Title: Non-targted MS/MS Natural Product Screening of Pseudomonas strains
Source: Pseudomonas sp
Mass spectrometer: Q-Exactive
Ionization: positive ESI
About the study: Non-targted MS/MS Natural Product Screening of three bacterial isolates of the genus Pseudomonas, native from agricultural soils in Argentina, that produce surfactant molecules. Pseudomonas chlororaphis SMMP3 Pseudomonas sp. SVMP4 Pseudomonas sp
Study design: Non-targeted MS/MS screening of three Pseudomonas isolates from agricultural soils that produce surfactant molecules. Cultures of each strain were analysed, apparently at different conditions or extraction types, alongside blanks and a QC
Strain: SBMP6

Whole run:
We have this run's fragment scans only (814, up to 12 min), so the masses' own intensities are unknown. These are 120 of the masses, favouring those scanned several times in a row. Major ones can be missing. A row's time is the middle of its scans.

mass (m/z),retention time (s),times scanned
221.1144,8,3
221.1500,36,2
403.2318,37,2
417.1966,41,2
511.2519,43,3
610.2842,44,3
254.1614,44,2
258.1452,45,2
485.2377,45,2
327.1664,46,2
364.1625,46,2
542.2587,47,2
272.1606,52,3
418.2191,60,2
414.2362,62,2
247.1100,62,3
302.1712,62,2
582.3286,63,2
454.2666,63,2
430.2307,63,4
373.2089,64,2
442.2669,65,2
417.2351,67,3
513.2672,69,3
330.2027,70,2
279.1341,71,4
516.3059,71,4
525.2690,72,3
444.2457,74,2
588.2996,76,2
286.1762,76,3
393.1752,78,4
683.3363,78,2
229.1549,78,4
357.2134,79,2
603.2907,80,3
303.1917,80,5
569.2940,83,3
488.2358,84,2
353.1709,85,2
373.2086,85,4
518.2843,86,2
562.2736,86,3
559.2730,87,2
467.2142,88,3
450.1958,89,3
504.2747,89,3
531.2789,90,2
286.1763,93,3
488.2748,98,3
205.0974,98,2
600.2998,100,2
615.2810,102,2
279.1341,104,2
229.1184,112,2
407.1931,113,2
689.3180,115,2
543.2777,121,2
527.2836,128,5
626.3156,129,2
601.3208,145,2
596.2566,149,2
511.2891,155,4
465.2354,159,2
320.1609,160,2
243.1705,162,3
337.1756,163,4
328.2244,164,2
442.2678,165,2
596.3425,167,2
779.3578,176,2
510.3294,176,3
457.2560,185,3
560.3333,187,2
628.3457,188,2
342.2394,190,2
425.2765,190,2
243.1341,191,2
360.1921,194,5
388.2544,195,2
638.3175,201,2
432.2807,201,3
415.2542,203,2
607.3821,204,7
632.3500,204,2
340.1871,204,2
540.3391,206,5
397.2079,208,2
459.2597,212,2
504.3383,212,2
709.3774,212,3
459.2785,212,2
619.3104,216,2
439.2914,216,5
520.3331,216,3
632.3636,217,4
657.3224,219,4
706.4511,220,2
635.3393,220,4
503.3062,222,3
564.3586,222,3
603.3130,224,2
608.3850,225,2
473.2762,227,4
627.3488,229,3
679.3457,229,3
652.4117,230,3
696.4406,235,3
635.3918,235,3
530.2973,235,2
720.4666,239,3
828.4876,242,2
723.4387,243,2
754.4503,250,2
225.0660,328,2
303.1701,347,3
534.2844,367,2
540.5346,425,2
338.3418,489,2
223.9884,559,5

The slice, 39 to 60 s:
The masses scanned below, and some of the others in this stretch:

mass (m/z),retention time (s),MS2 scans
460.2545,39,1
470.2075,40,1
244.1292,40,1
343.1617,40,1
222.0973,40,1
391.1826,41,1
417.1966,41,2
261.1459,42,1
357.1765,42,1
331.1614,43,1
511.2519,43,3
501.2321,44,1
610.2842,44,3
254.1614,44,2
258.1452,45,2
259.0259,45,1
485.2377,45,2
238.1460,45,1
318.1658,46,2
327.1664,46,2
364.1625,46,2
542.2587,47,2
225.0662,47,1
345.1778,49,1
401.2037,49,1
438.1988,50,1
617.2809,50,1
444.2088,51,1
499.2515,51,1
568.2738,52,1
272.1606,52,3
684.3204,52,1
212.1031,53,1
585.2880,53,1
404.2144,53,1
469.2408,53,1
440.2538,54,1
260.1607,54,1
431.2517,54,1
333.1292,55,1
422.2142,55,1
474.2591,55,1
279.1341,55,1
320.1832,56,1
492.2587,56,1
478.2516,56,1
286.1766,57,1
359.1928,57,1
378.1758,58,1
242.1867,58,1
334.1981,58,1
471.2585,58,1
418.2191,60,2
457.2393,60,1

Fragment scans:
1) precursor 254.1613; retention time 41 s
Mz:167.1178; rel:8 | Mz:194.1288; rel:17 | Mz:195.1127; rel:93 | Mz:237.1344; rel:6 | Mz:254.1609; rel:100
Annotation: [M+H]+ of C11H19N5O2; a weak lead is Verpacamide A, NC(N)=NCCCC1NC(=O)C2CCCN2C1=O or something close to it. (p = 0.60). Class: Carboxylic acids and derivatives.
Assigned peaks:
- 254.1609 C11H20N5O2+ precursor
- 237.1344 C11H17N4O2+
- 195.1127 C10H15N2O2+
- 194.1288 C10H16N3O+
- 167.1178 C9H15N2O+

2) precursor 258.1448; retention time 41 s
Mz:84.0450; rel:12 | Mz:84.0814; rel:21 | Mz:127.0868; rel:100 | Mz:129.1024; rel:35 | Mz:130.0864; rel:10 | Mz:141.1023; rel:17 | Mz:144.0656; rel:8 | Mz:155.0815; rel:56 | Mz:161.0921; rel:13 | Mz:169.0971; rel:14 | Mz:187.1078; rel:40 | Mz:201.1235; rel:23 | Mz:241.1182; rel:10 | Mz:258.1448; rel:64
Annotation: Tentative composition C11H20N3O4+. This spectrum alone may not be enough to confirm it. (p = 0.72).
Assigned peaks:
- 258.1448 C11H20N3O4+ precursor
- 241.1182 C11H17N2O4+
- 201.1235 C9H17N2O3+
- 187.1078 C8H15N2O3+
- 169.0971 C8H13N2O2+
- 161.0921 C6H13N2O3+
- 155.0815 C7H11N2O2+
- 144.0656 C6H10NO3+
- 141.1023 C7H13N2O+
- 130.0864 C6H12NO2+
- 129.1024 C6H13N2O+
- 127.0868 C6H11N2O+
- 84.0814 C5H10N+
- 84.0450 C4H6NO+

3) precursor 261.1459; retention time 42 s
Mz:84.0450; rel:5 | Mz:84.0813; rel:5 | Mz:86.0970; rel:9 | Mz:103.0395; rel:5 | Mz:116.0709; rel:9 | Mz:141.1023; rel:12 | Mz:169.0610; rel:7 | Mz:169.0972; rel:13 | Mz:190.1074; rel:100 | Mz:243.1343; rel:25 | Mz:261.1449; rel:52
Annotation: Likely formula C11H20N2O5 ([M+H]+, ion C11H21N2O5+). (p = 0.72).
Assigned peaks:
- 261.1449 C11H21N2O5+ precursor
- 243.1343 C11H19N2O4+
- 190.1074 C8H16NO4+
- 169.0972 C8H13N2O2+
- 141.1023 C7H13N2O+
- 116.0709 C5H10NO2+
- 103.0395 C4H7O3+
- 86.0970 C5H12N+
- 84.0813 C5H10N+
- 84.0450 C4H6NO+

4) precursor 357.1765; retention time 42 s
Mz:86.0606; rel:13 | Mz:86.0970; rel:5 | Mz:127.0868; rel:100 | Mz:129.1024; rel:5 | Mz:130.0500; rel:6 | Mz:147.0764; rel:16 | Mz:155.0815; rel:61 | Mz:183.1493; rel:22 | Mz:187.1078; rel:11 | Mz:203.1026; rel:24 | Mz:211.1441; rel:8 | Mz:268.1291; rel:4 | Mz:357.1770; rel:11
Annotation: Likely formula C15H24N4O6 ([M+H]+, ion C15H25N4O6+). (p = 0.96).
Assigned peaks:
- 357.1770 C15H25N4O6+ precursor
- 268.1291 C12H18N3O4+
- 211.1441 C11H19N2O2+
- 203.1026 C8H15N2O4+
- 187.1078 C8H15N2O3+
- 183.1493 C10H19N2O+
- 155.0815 C7H11N2O2+
- 147.0764 C5H11N2O3+
- 130.0500 C5H8NO3+
- 129.1024 C6H13N2O+
- 127.0868 C6H11N2O+
- 86.0970 C5H12N+
- 86.0606 C4H8NO+

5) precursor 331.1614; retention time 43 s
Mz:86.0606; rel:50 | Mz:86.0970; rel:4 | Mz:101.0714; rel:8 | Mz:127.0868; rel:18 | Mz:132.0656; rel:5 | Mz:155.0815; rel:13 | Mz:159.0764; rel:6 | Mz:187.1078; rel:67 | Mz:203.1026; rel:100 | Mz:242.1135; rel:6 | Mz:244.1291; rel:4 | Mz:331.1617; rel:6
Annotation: Likely formula C13H22N4O6 ([M+H]+, ion C13H23N4O6+). (p = 0.93).
Assigned peaks:
- 331.1617 C13H23N4O6+ precursor
- 244.1291 C10H18N3O4+
- 242.1135 C10H16N3O4+
- 203.1026 C8H15N2O4+
- 187.1078 C8H15N2O3+
- 159.0764 C6H11N2O3+
- 155.0815 C7H11N2O2+
- 132.0656 C5H10NO3+
- 127.0868 C6H11N2O+
- 101.0714 C4H9N2O+
- 86.0970 C5H12N+
- 86.0606 C4H8NO+

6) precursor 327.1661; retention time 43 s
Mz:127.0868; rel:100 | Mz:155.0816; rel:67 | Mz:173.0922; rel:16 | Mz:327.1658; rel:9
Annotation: Likely formula C14H22N4O5 ([M+H]+, ion C14H23N4O5+). (p = 0.95). Class: Polypeptides.
Assigned peaks:
- 327.1658 C14H23N4O5+ precursor
- 173.0922 C7H13N2O3+
- 155.0816 C7H11N2O2+
- 127.0868 C6H11N2O+
Chance of each structure for C14H22N4O5 [M+H]+:
- NCC(=O)N1CCCC1C(=O)N1CCCC1C(=O)NCC(=O)O (in silico) (0.15)
- other (0.85)

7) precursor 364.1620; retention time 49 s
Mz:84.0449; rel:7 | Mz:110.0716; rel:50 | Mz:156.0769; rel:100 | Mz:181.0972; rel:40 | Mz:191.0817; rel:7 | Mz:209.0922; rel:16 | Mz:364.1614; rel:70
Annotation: Formula candidates: C16H22N5O5+ 0.80. The first would be C16H21N5O5 as [M+H]+. Under C16H22N5O5+: fragments: 209.0922 C10H13N2O3+, 191.0817 C10H11N2O2+, 181.0972 C9H13N2O2+, 156.0769 C6H10N3O2+, 110.0716 C5H8N3+, 84.0449 C4H6NO+. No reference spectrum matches.

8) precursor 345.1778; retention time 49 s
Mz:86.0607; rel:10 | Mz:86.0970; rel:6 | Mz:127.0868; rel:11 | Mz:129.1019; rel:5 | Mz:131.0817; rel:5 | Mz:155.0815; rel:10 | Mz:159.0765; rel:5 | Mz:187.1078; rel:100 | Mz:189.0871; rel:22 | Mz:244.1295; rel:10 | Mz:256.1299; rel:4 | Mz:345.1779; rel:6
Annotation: Likely formula C14H24N4O6 ([M+H]+, ion C14H25N4O6+). (p = 0.94).
Assigned peaks:
- 345.1779 C14H25N4O6+ precursor
- 256.1299 C11H18N3O4+
- 244.1295 C10H18N3O4+
- 189.0871 C7H13N2O4+
- 187.1078 C8H15N2O3+
- 159.0765 C6H11N2O3+
- 155.0815 C7H11N2O2+
- 131.0817 C5H11N2O2+
- 129.1019 C6H13N2O+
- 127.0868 C6H11N2O+
- 86.0970 C5H12N+
- 86.0607 C4H8NO+
Chance of each structure for C14H24N4O6 [M+H]+:
- CC(NC(=O)C1CCCN1C(=O)CNC(=O)C(N)C(C)O)C(=O)O (in silico) (0.12)
- other (0.88)

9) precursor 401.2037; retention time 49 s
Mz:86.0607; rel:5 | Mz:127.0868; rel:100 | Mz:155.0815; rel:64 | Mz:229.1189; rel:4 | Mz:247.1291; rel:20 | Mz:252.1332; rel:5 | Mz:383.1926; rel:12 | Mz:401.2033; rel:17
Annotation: Likely formula C17H28N4O7 ([M+H]+, ion C17H29N4O7+). (p = 0.99). Class: Polypeptides.
Assigned peaks:
- 401.2033 C17H29N4O7+ precursor
- 383.1926 C17H27N4O6+
- 247.1291 C10H19N2O5+
- 229.1189 C10H17N2O4+
- 155.0815 C7H11N2O2+
- 127.0868 C6H11N2O+
- 86.0607 C4H8NO+
Chance of each structure for C17H28N4O7 [M+H]+:
- NCC(=O)N1CCCC1C(=O)N1CCCC1C(=O)NCC(=O)OCC(O)CO (in silico) (0.12)
- other (0.88)

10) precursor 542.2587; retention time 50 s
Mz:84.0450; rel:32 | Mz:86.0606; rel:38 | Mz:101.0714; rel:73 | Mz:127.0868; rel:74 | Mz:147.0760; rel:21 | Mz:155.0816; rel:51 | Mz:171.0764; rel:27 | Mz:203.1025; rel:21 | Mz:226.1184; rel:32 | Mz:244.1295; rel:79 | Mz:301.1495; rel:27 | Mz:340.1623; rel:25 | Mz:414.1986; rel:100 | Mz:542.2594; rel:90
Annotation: Fragments with one fitting formula: 171.0764 C7H11N2O3+, 155.0816 C7H11N2O2+, 127.0868 C6H11N2O+, 101.0714 C4H9N2O+, 86.0606 C4H8NO+, 84.0450 C4H6NO+. No formula scored well. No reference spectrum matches.

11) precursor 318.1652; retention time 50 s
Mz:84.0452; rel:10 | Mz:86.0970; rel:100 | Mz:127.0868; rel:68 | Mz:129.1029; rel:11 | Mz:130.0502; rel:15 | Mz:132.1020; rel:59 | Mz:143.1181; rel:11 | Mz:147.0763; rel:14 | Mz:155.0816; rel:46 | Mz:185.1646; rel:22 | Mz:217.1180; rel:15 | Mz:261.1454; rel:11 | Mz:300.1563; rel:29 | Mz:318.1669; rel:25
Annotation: Tentative composition C13H24N3O6+. A better scan would help confirm this. (p = 0.72).
Assigned peaks:
- 318.1669 C13H24N3O6+ precursor
- 300.1563 C13H22N3O5+
- 261.1454 C11H21N2O5+
- 217.1180 C9H17N2O4+
- 185.1646 C10H21N2O+
- 155.0816 C7H11N2O2+
- 147.0763 C5H11N2O3+
- 143.1181 C7H15N2O+
- 132.1020 C6H14NO2+
- 130.0502 C5H8NO3+
- 129.1029 C6H13N2O+
- 127.0868 C6H11N2O+
- 86.0970 C5H12N+
- 84.0452 C4H6NO+

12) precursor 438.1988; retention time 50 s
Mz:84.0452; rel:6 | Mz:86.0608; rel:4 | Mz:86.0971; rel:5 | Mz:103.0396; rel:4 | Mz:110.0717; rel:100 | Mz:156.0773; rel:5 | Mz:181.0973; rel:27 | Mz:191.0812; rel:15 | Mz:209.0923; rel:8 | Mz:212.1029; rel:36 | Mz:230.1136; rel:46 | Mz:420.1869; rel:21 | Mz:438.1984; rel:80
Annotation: Fragments with one fitting formula: 110.0717 C5H8N3+. Formula candidates: C19H28N5O7+ 0.16. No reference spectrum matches.

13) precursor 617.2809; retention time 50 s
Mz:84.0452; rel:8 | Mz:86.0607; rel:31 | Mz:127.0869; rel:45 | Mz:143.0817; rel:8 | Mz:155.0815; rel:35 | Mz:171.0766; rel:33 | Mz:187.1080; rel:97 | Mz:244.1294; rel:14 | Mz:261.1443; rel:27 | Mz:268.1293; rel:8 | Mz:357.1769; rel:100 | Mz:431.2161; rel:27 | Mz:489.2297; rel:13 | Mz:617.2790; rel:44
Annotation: Fragments with one fitting formula: 171.0766 C7H11N2O3+, 155.0815 C7H11N2O2+, 143.0817 C6H11N2O2+, 127.0869 C6H11N2O+. No formula scored well. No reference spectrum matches.

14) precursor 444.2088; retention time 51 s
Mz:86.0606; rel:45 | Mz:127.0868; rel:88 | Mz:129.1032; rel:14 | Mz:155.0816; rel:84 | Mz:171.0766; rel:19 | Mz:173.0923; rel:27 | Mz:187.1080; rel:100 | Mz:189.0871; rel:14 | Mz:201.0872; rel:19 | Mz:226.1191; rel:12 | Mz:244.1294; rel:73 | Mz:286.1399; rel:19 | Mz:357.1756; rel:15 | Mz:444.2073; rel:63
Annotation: Tentative composition C18H30N5O8+. (p = 0.57).
Assigned peaks:
- 444.2073 C18H30N5O8+ precursor
- 286.1399 C12H20N3O5+
- 244.1294 C10H18N3O4+
- 226.1191 C10H16N3O3+
- 201.0872 C8H13N2O4+
- 189.0871 C7H13N2O4+
- 187.1080 C8H15N2O3+
- 173.0923 C7H13N2O3+
- 171.0766 C7H11N2O3+
- 155.0816 C7H11N2O2+
- 129.1032 C6H13N2O+
- 127.0868 C6H11N2O+
- 86.0606 C4H8NO+

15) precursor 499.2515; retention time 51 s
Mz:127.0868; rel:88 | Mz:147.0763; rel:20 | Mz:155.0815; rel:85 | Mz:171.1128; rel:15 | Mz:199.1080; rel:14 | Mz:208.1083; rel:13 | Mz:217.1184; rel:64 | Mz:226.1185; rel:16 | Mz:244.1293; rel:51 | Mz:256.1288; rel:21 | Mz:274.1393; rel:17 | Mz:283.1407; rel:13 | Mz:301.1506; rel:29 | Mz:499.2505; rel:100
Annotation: Fragments with one fitting formula: 171.1128 C8H15N2O2+, 155.0815 C7H11N2O2+, 147.0763 C5H11N2O3+, 127.0868 C6H11N2O+. Formula candidates: C21H35N6O8+ 0.38. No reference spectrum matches.

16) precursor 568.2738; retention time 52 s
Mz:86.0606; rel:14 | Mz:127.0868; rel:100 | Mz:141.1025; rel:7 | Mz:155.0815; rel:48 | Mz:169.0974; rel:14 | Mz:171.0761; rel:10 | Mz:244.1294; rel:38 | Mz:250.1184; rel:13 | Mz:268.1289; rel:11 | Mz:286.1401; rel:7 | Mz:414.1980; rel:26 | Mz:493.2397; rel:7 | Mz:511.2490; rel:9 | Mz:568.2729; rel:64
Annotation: Likely formula C24H37N7O9 ([M+H]+, ion C24H38N7O9+). (p = 0.95). Class: Polypeptides.
Assigned peaks:
- 568.2729 C24H38N7O9+ precursor
- 286.1401 C12H20N3O5+
- 268.1289 C12H18N3O4+
- 250.1184 C12H16N3O3+
- 244.1294 C10H18N3O4+
- 171.0761 C7H11N2O3+
- 169.0974 C8H13N2O2+
- 155.0815 C7H11N2O2+
- 141.1025 C7H13N2O+
- 127.0868 C6H11N2O+
- 86.0606 C4H8NO+

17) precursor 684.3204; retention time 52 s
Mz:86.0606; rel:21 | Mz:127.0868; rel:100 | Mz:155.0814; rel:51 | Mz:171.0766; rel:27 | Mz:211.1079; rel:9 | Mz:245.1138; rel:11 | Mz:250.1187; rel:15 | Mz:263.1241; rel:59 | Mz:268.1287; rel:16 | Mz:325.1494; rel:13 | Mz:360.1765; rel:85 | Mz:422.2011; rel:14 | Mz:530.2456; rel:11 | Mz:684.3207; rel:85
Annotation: Fragments with one fitting formula: 171.0766 C7H11N2O3+, 155.0814 C7H11N2O2+, 127.0868 C6H11N2O+, 86.0606 C4H8NO+. No formula scored well. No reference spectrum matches.

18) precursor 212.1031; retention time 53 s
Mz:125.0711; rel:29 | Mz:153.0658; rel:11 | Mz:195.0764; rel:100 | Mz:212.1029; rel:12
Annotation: Likely formula C9H13N3O3 ([M+H]+, ion C9H14N3O3+). (p = 0.94). Class: Carboxylic acids and derivatives.
Assigned peaks:
- 212.1029 C9H14N3O3+ precursor
- 195.0764 C9H11N2O3+
- 153.0658 C7H9N2O2+
- 125.0711 C6H9N2O+
Chance of each structure for C9H13N3O3 [M+H]+:
- NC(=O)CC1NC(=O)C2CCCN2C1=O (in silico) (0.21)
- other (0.79)

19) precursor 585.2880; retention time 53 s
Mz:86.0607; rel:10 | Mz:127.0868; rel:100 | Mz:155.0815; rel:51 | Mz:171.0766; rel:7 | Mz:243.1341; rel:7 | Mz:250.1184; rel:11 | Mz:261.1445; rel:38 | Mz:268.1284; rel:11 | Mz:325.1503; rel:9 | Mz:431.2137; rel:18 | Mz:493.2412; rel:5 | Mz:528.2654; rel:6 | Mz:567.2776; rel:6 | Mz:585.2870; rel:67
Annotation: Fragments with one fitting formula: 171.0766 C7H11N2O3+, 155.0815 C7H11N2O2+, 127.0868 C6H11N2O+, 86.0607 C4H8NO+. No formula scored well. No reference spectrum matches.

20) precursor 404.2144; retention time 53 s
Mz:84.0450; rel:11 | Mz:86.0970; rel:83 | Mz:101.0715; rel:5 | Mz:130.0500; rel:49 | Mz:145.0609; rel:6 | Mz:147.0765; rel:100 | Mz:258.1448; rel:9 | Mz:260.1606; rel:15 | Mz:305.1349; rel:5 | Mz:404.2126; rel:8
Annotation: Likely formula C16H29N5O7 ([M+H]+, ion C16H30N5O7+). (p = 1.00). Class: Polypeptides.
Assigned peaks:
- 404.2126 C16H30N5O7+ precursor
- 305.1349 C12H21N2O7+
- 260.1606 C11H22N3O4+
- 258.1448 C11H20N3O4+
- 147.0765 C5H11N2O3+
- 145.0609 C5H9N2O3+
- 130.0500 C5H8NO3+
- 101.0715 C4H9N2O+
- 86.0970 C5H12N+
- 84.0450 C4H6NO+
Chance of each structure for C16H29N5O7 [M+H]+:
- CC(C)CC(NC(=O)CNC(=O)C(N)CO)C(=O)NC(CCC(N)=O)C(=O)O (in silico) (0.16)
- other (0.84)

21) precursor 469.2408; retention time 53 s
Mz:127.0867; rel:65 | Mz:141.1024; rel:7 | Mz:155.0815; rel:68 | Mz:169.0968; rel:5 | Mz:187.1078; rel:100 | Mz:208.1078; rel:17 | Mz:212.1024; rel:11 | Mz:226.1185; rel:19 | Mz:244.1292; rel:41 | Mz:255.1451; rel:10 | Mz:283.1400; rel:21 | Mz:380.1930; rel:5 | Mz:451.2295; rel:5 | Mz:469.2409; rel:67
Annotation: [M+H]+ of C20H32N6O7; a weak lead is CC(NC(=O)C1CCCN1C(=O)CNC(=O)C(C)NC(=O)C1CCCN1C(=O)CN)C(=O)O or something close to it. (p = 0.67). Class: Polypeptides.
Assigned peaks:
- 469.2409 C20H33N6O7+ precursor
- 380.1930 C17H26N5O5+
- 283.1400 C12H19N4O4+
- 244.1292 C10H18N3O4+
- 226.1185 C10H16N3O3+
- 212.1024 C7H12N6O2+•
- 208.1078 C10H14N3O2+
- 187.1078 C8H15N2O3+
- 169.0968 C8H13N2O2+
- 155.0815 C7H11N2O2+
- 141.1024 C7H13N2O+
- 127.0867 C6H11N2O+

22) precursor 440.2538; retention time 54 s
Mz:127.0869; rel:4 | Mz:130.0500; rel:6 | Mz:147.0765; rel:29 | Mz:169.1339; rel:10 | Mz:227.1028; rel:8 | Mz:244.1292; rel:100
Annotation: Fragments with one fitting formula: 169.1339 C9H17N2O+, 147.0765 C5H11N2O3+, 130.0500 C5H8NO3+. Formula candidates: C25H34N3O4+ 0.19. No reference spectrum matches.

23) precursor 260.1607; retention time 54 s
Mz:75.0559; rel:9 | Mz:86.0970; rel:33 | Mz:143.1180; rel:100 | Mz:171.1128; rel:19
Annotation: Likely formula C11H21N3O4 ([M+H]+, ion C11H22N3O4+). (p = 0.99).
Assigned peaks:
- 171.1128 C8H15N2O2+
- 143.1180 C7H15N2O+
- 86.0970 C5H12N+
- 75.0559 C2H7N2O+
Chance of each structure for C11H21N3O4 [M+H]+:
- Gly-Ile-Ala, CCC(C)C(NC(=O)CN)C(=O)NC(C)C(=O)O (0.22)
- Gly-Leu-Ala, CC(C)CC(NC(=O)CN)C(=O)NC(C)C(=O)O (0.06)
- Gly-Ala-Ile, CCC(C)C(NC(=O)C(C)NC(=O)CN)C(=O)O (0.05)
- other (0.67)

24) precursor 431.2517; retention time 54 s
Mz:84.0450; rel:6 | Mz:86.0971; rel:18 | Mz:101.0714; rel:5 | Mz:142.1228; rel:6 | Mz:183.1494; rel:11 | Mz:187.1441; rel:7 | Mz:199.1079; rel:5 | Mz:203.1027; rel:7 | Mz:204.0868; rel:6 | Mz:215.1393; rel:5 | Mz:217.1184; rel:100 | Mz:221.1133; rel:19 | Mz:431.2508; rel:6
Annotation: Fragments with one fitting formula: 142.1228 C8H16NO+, 86.0971 C5H12N+, 84.0450 C4H6NO+. Formula candidates: C22H36N2NaO5+ 0.26. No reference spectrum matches.

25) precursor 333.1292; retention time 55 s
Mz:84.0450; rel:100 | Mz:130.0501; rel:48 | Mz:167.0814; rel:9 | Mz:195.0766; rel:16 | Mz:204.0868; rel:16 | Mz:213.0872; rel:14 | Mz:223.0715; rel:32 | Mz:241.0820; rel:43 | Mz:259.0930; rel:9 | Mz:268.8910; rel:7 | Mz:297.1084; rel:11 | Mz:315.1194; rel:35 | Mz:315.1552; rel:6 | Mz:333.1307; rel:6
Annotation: Ion formula C13H21N2O8+; adduct and structure open. (p = 1.00). Class: Carboxylic acids and derivatives.
Assigned peaks:
- 333.1307 C13H21N2O8+ precursor
- 315.1194 C13H19N2O7+
- 297.1084 C13H17N2O6+
- 259.0930 C10H15N2O6+
- 241.0820 C10H13N2O5+
- 223.0715 C10H11N2O4+
- 213.0872 C9H13N2O4+
- 204.0868 C8H14NO5+
- 195.0766 C9H11N2O3+
- 167.0814 C8H11N2O2+
- 130.0501 C5H8NO3+
- 84.0450 C4H6NO+

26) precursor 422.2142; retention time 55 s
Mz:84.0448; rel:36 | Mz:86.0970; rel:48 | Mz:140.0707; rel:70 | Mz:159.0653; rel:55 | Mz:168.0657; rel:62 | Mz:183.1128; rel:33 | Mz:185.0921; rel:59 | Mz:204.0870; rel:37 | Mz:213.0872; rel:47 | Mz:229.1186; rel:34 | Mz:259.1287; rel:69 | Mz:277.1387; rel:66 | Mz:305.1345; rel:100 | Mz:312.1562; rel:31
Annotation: Fragments with one fitting formula: 168.0657 C8H10NO3+, 159.0653 C7H11O4+, 140.0707 C7H10NO2+, 86.0970 C5H12N+, 84.0448 C4H6NO+. No formula scored well. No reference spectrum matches.

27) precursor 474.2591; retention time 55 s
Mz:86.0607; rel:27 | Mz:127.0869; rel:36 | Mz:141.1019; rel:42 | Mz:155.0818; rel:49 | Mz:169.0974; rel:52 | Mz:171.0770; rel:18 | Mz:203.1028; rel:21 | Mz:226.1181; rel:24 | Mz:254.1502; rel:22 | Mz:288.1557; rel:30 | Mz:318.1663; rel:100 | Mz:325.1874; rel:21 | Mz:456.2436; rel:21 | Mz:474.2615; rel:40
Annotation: Fragments with one fitting formula: 171.0770 C7H11N2O3+, 169.0974 C8H13N2O2+, 155.0818 C7H11N2O2+, 127.0869 C6H11N2O+, 86.0607 C4H8NO+. No formula scored well. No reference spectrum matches.

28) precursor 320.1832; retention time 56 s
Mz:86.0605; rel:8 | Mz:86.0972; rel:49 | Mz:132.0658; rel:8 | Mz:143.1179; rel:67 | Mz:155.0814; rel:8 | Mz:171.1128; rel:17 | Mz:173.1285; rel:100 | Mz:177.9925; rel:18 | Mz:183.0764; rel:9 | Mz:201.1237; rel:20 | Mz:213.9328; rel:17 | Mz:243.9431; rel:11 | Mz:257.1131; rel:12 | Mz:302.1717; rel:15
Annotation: Fragments with one fitting formula: 173.1285 C8H17N2O2+, 171.1128 C8H15N2O2+, 155.0814 C7H11N2O2+, 143.1179 C7H15N2O+, 132.0658 C5H10NO3+, 86.0605 C4H8NO+. No formula scored well. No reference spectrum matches.

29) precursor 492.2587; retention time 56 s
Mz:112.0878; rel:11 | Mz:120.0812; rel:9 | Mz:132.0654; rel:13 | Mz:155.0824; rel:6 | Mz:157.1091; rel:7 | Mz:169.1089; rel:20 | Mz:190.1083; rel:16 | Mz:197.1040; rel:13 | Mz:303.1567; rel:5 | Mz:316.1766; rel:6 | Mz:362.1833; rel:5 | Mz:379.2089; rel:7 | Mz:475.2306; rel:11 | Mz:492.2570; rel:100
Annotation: Fragments with one fitting formula: 169.1089 C7H13N4O+, 157.1091 C6H13N4O+, 132.0654 C5H10NO3+, 120.0812 C8H10N+. No formula scored well. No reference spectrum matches.

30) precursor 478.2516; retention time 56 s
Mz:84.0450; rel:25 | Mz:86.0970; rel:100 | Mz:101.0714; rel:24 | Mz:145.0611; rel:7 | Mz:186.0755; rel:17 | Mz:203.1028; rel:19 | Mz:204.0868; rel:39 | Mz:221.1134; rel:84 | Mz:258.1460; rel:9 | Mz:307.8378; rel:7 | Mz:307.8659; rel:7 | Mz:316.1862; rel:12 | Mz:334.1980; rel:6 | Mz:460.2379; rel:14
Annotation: Fragments with one fitting formula: 145.0611 C5H9N2O3+, 101.0714 C4H9N2O+, 86.0970 C5H12N+, 84.0450 C4H6NO+. No formula scored well. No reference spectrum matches.

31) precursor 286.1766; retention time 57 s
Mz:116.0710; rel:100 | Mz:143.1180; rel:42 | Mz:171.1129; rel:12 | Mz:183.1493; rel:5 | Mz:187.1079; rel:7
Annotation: Likely formula C13H23N3O4 ([M+H]+, ion C13H24N3O4+). (p = 1.00). Class: Carboxylic acids and derivatives.
Assigned peaks:
- 187.1079 C8H15N2O3+
- 183.1493 C10H19N2O+
- 171.1129 C8H15N2O2+
- 143.1180 C7H15N2O+
- 116.0710 C5H10NO2+
Chance of each structure for C13H23N3O4 [M+H]+:
- Gly-Leu-Pro, CC(C)CC(NC(=O)CN)C(=O)N1CCCC1C(=O)O (0.14)
- Ala-Val-Pro, CC(N)C(=O)NC(C(=O)N1CCCC1C(=O)O)C(C)C (0.09)
- Gly-Ile-Pro, CCC(C)C(NC(=O)CN)C(=O)N1CCCC1C(=O)O (0.06)
- CC(C)CC(N)C(=O)NCC(=O)N1CCCC1C(=O)O (0.06)
- Val-Ala-Pro, CC(NC(=O)C(N)C(C)C)C(=O)N1CCCC1C(=O)O (0.03)
- other (0.62)

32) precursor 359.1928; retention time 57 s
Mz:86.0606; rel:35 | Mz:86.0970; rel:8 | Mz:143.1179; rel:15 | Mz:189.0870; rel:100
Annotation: Likely formula C15H26N4O6 ([M+H]+, ion C15H27N4O6+). (p = 1.00). Class: Carboxylic acids and derivatives.
Assigned peaks:
- 189.0870 C7H13N2O4+
- 143.1179 C7H15N2O+
- 86.0970 C5H12N+
- 86.0606 C4H8NO+
Chance of each structure for C15H26N4O6 [M+H]+:
- CC(C)CC(NC(=O)CN)C(=O)N1CC(O)CC1C(=O)NCC(=O)O (in silico) (0.10)
- CCC(C)C(NC(=O)CN)C(=O)N1CC(O)CC1C(=O)NCC(=O)O (in silico) (0.04)
- other (0.86)

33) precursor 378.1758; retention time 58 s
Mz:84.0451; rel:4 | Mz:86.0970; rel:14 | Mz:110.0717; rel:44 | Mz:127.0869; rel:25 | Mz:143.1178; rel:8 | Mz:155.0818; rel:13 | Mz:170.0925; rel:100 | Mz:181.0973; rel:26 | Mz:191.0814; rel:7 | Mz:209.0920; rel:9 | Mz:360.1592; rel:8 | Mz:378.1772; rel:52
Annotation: Fragments with one fitting formula: 170.0925 C7H12N3O2+, 155.0818 C7H11N2O2+, 143.1178 C7H15N2O+, 127.0869 C6H11N2O+, 110.0717 C5H8N3+, 86.0970 C5H12N+. No formula scored well. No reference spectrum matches.

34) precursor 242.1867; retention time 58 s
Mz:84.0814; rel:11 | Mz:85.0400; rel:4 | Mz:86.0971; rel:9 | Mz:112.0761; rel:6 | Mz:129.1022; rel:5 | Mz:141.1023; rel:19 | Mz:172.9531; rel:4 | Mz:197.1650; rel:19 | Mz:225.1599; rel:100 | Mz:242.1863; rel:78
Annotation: Likely formula C12H23N3O2 ([M+H]+, ion C12H24N3O2+). (p = 0.74).
Assigned peaks:
- 242.1863 C12H24N3O2+ precursor
- 225.1599 C12H21N2O2+
- 197.1650 C11H21N2O+
- 141.1023 C7H13N2O+
- 129.1022 C6H13N2O+
- 112.0761 C6H10NO+
- 86.0971 C5H12N+
- 85.0400 C3H5N2O+
- 84.0814 C5H10N+
Chance of each structure for C12H23N3O2 [M+H]+:
- 3-(4-aminobutyl)-6-(2-methylpropyl)piperazine-2,5-dione, CC(C)CC1NC(=O)C(CCCCN)NC1=O (0.40)
- 3-(4-aminobutyl)-6-[(2S)-butan-2-yl]piperazine-2,5-dione, CCC(C)C1NC(=O)C(CCCCN)NC1=O (in silico) (0.10)
- other (0.50)

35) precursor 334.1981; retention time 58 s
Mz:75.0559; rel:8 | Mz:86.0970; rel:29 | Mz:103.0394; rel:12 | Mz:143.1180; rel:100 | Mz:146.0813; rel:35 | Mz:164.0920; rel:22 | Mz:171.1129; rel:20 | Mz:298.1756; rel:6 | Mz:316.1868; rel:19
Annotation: Likely formula C14H27N3O6 ([M+H]+, ion C14H28N3O6+). (p = 0.98). Class: Carboxylic acids and derivatives.
Assigned peaks:
- 316.1868 C14H26N3O5+
- 171.1129 C8H15N2O2+
- 164.0920 C6H14NO4+
- 146.0813 C6H12NO3+
- 143.1180 C7H15N2O+
- 103.0394 C4H7O3+
- 86.0970 C5H12N+
- 75.0559 C2H7N2O+

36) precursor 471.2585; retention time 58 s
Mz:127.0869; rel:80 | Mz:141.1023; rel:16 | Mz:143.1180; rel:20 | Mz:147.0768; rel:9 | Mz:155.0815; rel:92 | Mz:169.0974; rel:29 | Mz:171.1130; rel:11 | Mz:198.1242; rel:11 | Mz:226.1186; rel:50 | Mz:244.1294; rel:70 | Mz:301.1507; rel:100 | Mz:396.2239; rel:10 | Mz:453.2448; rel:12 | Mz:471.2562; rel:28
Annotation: Likely formula C20H34N6O7 ([M+H]+, ion C20H35N6O7+). (p = 0.93). Class: Polypeptides.
Assigned peaks:
- 471.2562 C20H35N6O7+ precursor
- 396.2239 C18H30N5O5+
- 301.1507 C12H21N4O5+
- 244.1294 C10H18N3O4+
- 226.1186 C10H16N3O3+
- 198.1242 C9H16N3O2+
- 171.1130 C8H15N2O2+
- 169.0974 C8H13N2O2+
- 155.0815 C7H11N2O2+
- 147.0768 C5H11N2O3+
- 143.1180 C7H15N2O+
- 141.1023 C7H13N2O+
- 127.0869 C6H11N2O+
Chance of each structure for C20H34N6O7 [M+H]+:
- CC(N)C(=O)NC(C(=O)NCC(=O)N1CCCC1C(=O)NC(C)C(=O)NCC(=O)O)C(C)C (in silico) (0.11)
- other (0.89)

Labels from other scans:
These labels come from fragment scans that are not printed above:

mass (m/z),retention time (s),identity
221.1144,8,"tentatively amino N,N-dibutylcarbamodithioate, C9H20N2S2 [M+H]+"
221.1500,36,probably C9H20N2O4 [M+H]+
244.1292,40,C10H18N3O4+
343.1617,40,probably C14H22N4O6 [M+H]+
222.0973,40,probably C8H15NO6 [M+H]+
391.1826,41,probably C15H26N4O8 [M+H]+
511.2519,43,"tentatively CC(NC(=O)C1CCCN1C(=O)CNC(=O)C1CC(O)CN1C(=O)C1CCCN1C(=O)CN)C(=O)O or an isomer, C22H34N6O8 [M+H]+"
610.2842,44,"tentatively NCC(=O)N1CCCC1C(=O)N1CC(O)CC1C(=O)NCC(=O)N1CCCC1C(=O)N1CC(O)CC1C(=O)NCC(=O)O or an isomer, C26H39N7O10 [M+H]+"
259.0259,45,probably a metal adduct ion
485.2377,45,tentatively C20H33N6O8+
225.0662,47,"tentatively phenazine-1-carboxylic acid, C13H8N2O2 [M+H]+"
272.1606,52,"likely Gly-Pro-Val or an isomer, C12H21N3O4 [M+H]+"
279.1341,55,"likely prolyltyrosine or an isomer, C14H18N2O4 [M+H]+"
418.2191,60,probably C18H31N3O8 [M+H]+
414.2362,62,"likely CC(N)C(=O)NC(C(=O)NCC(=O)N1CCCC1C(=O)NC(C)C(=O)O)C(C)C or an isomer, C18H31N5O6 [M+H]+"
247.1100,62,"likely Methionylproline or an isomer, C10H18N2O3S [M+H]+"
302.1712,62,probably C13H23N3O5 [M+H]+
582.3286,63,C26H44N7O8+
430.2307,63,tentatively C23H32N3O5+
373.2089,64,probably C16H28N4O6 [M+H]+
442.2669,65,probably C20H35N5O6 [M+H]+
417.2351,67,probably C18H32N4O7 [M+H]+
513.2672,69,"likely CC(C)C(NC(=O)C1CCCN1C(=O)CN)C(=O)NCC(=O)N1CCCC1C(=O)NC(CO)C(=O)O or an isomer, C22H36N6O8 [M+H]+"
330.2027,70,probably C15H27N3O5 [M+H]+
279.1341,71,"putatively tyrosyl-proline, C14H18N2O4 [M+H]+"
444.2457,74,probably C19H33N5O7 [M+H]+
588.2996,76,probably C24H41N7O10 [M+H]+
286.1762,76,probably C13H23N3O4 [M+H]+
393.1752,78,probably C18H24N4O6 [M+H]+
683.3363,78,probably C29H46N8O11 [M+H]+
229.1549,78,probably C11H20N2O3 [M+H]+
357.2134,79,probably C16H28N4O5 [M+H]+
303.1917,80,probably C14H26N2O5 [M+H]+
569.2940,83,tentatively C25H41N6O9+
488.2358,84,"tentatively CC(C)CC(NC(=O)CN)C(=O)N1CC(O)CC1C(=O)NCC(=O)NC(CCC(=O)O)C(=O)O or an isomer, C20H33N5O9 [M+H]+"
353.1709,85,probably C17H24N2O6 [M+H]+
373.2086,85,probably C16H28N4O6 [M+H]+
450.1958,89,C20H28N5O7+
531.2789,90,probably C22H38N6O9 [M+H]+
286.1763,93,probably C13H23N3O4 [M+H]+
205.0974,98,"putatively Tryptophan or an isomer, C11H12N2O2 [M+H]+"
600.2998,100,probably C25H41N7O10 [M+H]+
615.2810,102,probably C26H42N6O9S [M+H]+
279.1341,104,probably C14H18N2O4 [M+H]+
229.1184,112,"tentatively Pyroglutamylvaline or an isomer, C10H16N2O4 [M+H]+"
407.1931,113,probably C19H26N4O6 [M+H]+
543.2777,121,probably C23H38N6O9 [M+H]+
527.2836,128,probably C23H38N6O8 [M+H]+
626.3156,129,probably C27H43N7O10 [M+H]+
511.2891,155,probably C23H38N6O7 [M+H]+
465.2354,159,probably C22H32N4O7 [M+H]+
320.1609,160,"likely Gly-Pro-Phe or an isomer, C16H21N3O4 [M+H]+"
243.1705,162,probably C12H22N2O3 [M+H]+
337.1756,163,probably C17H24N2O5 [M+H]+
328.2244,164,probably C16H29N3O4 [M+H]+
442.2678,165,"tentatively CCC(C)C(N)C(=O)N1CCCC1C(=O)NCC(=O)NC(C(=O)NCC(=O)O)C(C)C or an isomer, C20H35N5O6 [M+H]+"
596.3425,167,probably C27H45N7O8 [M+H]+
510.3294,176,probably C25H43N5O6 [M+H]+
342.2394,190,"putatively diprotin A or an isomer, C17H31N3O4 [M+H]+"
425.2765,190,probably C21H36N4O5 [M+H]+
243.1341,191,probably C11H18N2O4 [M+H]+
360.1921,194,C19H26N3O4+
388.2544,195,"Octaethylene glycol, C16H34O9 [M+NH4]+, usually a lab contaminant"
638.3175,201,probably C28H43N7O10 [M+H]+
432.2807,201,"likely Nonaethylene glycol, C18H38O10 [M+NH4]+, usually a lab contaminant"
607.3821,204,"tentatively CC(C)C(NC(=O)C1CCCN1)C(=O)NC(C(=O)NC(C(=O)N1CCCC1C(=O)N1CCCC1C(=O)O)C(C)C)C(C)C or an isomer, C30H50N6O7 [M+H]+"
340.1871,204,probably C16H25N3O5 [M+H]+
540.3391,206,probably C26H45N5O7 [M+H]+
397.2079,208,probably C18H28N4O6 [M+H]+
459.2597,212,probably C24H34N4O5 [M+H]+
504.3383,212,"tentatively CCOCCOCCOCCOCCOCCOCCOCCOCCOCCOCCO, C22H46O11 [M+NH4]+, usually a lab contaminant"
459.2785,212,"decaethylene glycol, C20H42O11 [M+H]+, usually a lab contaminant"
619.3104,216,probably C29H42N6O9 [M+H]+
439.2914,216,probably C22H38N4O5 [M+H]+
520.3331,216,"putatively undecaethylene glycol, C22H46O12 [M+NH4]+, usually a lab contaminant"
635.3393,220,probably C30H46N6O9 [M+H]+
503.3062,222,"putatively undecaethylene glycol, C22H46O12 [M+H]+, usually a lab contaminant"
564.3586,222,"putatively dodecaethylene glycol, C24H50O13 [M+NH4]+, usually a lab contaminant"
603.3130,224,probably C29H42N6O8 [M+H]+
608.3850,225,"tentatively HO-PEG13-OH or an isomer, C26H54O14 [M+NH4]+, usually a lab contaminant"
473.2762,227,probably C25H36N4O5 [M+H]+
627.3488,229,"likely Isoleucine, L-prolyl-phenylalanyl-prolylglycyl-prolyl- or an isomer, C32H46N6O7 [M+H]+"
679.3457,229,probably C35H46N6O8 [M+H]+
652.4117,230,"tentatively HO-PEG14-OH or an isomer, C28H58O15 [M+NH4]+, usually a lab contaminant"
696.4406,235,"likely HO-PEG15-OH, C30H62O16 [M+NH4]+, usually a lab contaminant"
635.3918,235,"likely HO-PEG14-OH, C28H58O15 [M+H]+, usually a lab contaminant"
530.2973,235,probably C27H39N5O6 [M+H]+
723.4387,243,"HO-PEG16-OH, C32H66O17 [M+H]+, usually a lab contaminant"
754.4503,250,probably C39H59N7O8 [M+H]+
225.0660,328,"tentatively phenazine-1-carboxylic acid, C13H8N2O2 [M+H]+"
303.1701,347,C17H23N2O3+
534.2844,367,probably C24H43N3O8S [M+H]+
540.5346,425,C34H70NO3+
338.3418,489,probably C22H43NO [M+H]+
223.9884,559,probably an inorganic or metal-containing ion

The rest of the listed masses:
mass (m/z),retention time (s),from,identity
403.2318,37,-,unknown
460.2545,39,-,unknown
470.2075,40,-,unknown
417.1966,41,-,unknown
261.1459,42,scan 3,probably C11H20N2O5 [M+H]+
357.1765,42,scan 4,probably C15H24N4O6 [M+H]+
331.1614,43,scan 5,probably C13H22N4O6 [M+H]+
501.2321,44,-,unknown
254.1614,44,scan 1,"tentatively Verpacamide A or an isomer, C11H19N5O2 [M+H]+"
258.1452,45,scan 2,tentatively C11H20N3O4+
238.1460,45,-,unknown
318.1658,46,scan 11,tentatively C13H24N3O6+
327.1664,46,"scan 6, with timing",probably [M+H-H2O]+ of the molecule that gives 345.1778 (C14H24N4O6)
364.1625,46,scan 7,unknown
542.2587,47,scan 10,unknown
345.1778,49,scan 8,probably C14H24N4O6 [M+H]+
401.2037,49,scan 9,probably C17H28N4O7 [M+H]+
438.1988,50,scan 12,unknown
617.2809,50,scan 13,unknown
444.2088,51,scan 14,tentatively C18H30N5O8+
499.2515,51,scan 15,unknown
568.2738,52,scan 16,probably C24H37N7O9 [M+H]+
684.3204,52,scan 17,unknown
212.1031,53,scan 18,probably C9H13N3O3 [M+H]+
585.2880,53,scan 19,unknown
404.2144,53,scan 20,probably C16H29N5O7 [M+H]+
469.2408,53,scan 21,"tentatively CC(NC(=O)C1CCCN1C(=O)CNC(=O)C(C)NC(=O)C1CCCN1C(=O)CN)C(=O)O or an isomer, C20H32N6O7 [M+H]+"
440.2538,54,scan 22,unknown
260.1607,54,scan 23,probably C11H21N3O4 [M+H]+
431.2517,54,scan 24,unknown
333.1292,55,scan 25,C13H21N2O8+
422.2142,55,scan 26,unknown
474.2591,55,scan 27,unknown
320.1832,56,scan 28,unknown
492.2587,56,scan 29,unknown
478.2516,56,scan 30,unknown
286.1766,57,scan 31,probably C13H23N3O4 [M+H]+
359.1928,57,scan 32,probably C15H26N4O6 [M+H]+
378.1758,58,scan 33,unknown
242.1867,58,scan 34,probably C12H23N3O2 [M+H]+
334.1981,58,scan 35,probably C14H27N3O6 [M+H]+
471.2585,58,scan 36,probably C20H34N6O7 [M+H]+
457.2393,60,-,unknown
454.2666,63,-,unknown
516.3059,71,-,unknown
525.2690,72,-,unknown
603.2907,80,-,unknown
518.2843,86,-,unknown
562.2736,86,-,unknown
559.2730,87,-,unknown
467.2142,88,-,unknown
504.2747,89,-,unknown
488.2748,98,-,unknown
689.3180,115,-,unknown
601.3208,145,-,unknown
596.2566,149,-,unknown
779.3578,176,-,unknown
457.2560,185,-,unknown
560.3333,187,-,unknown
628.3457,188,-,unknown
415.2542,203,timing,"probably [M+H]+ of the molecule that gives 432.2807 (likely Nonaethylene glycol), usually a lab contaminant"
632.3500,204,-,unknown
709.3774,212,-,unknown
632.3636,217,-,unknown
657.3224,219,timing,probably [M+Na]+ of the molecule that gives 635.3393 (C30H46N6O9)
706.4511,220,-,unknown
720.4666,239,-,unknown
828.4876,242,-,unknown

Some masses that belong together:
- At 49 s, 2 masses probably come from one molecule, C14H24N4O6: 345.1778 [M+H]+ and 327.1664 [M+H-H2O]+.
- At 201 s, 2 masses probably come from one molecule, likely Nonaethylene glycol (C18H38O10), usually a lab contaminant: 432.2807 [M+NH4]+ and 415.2542 [M+H]+.
- At 220 s, 2 masses probably come from one molecule, C30H46N6O9: 635.3393 [M+H]+ and 657.3224 [M+Na]+.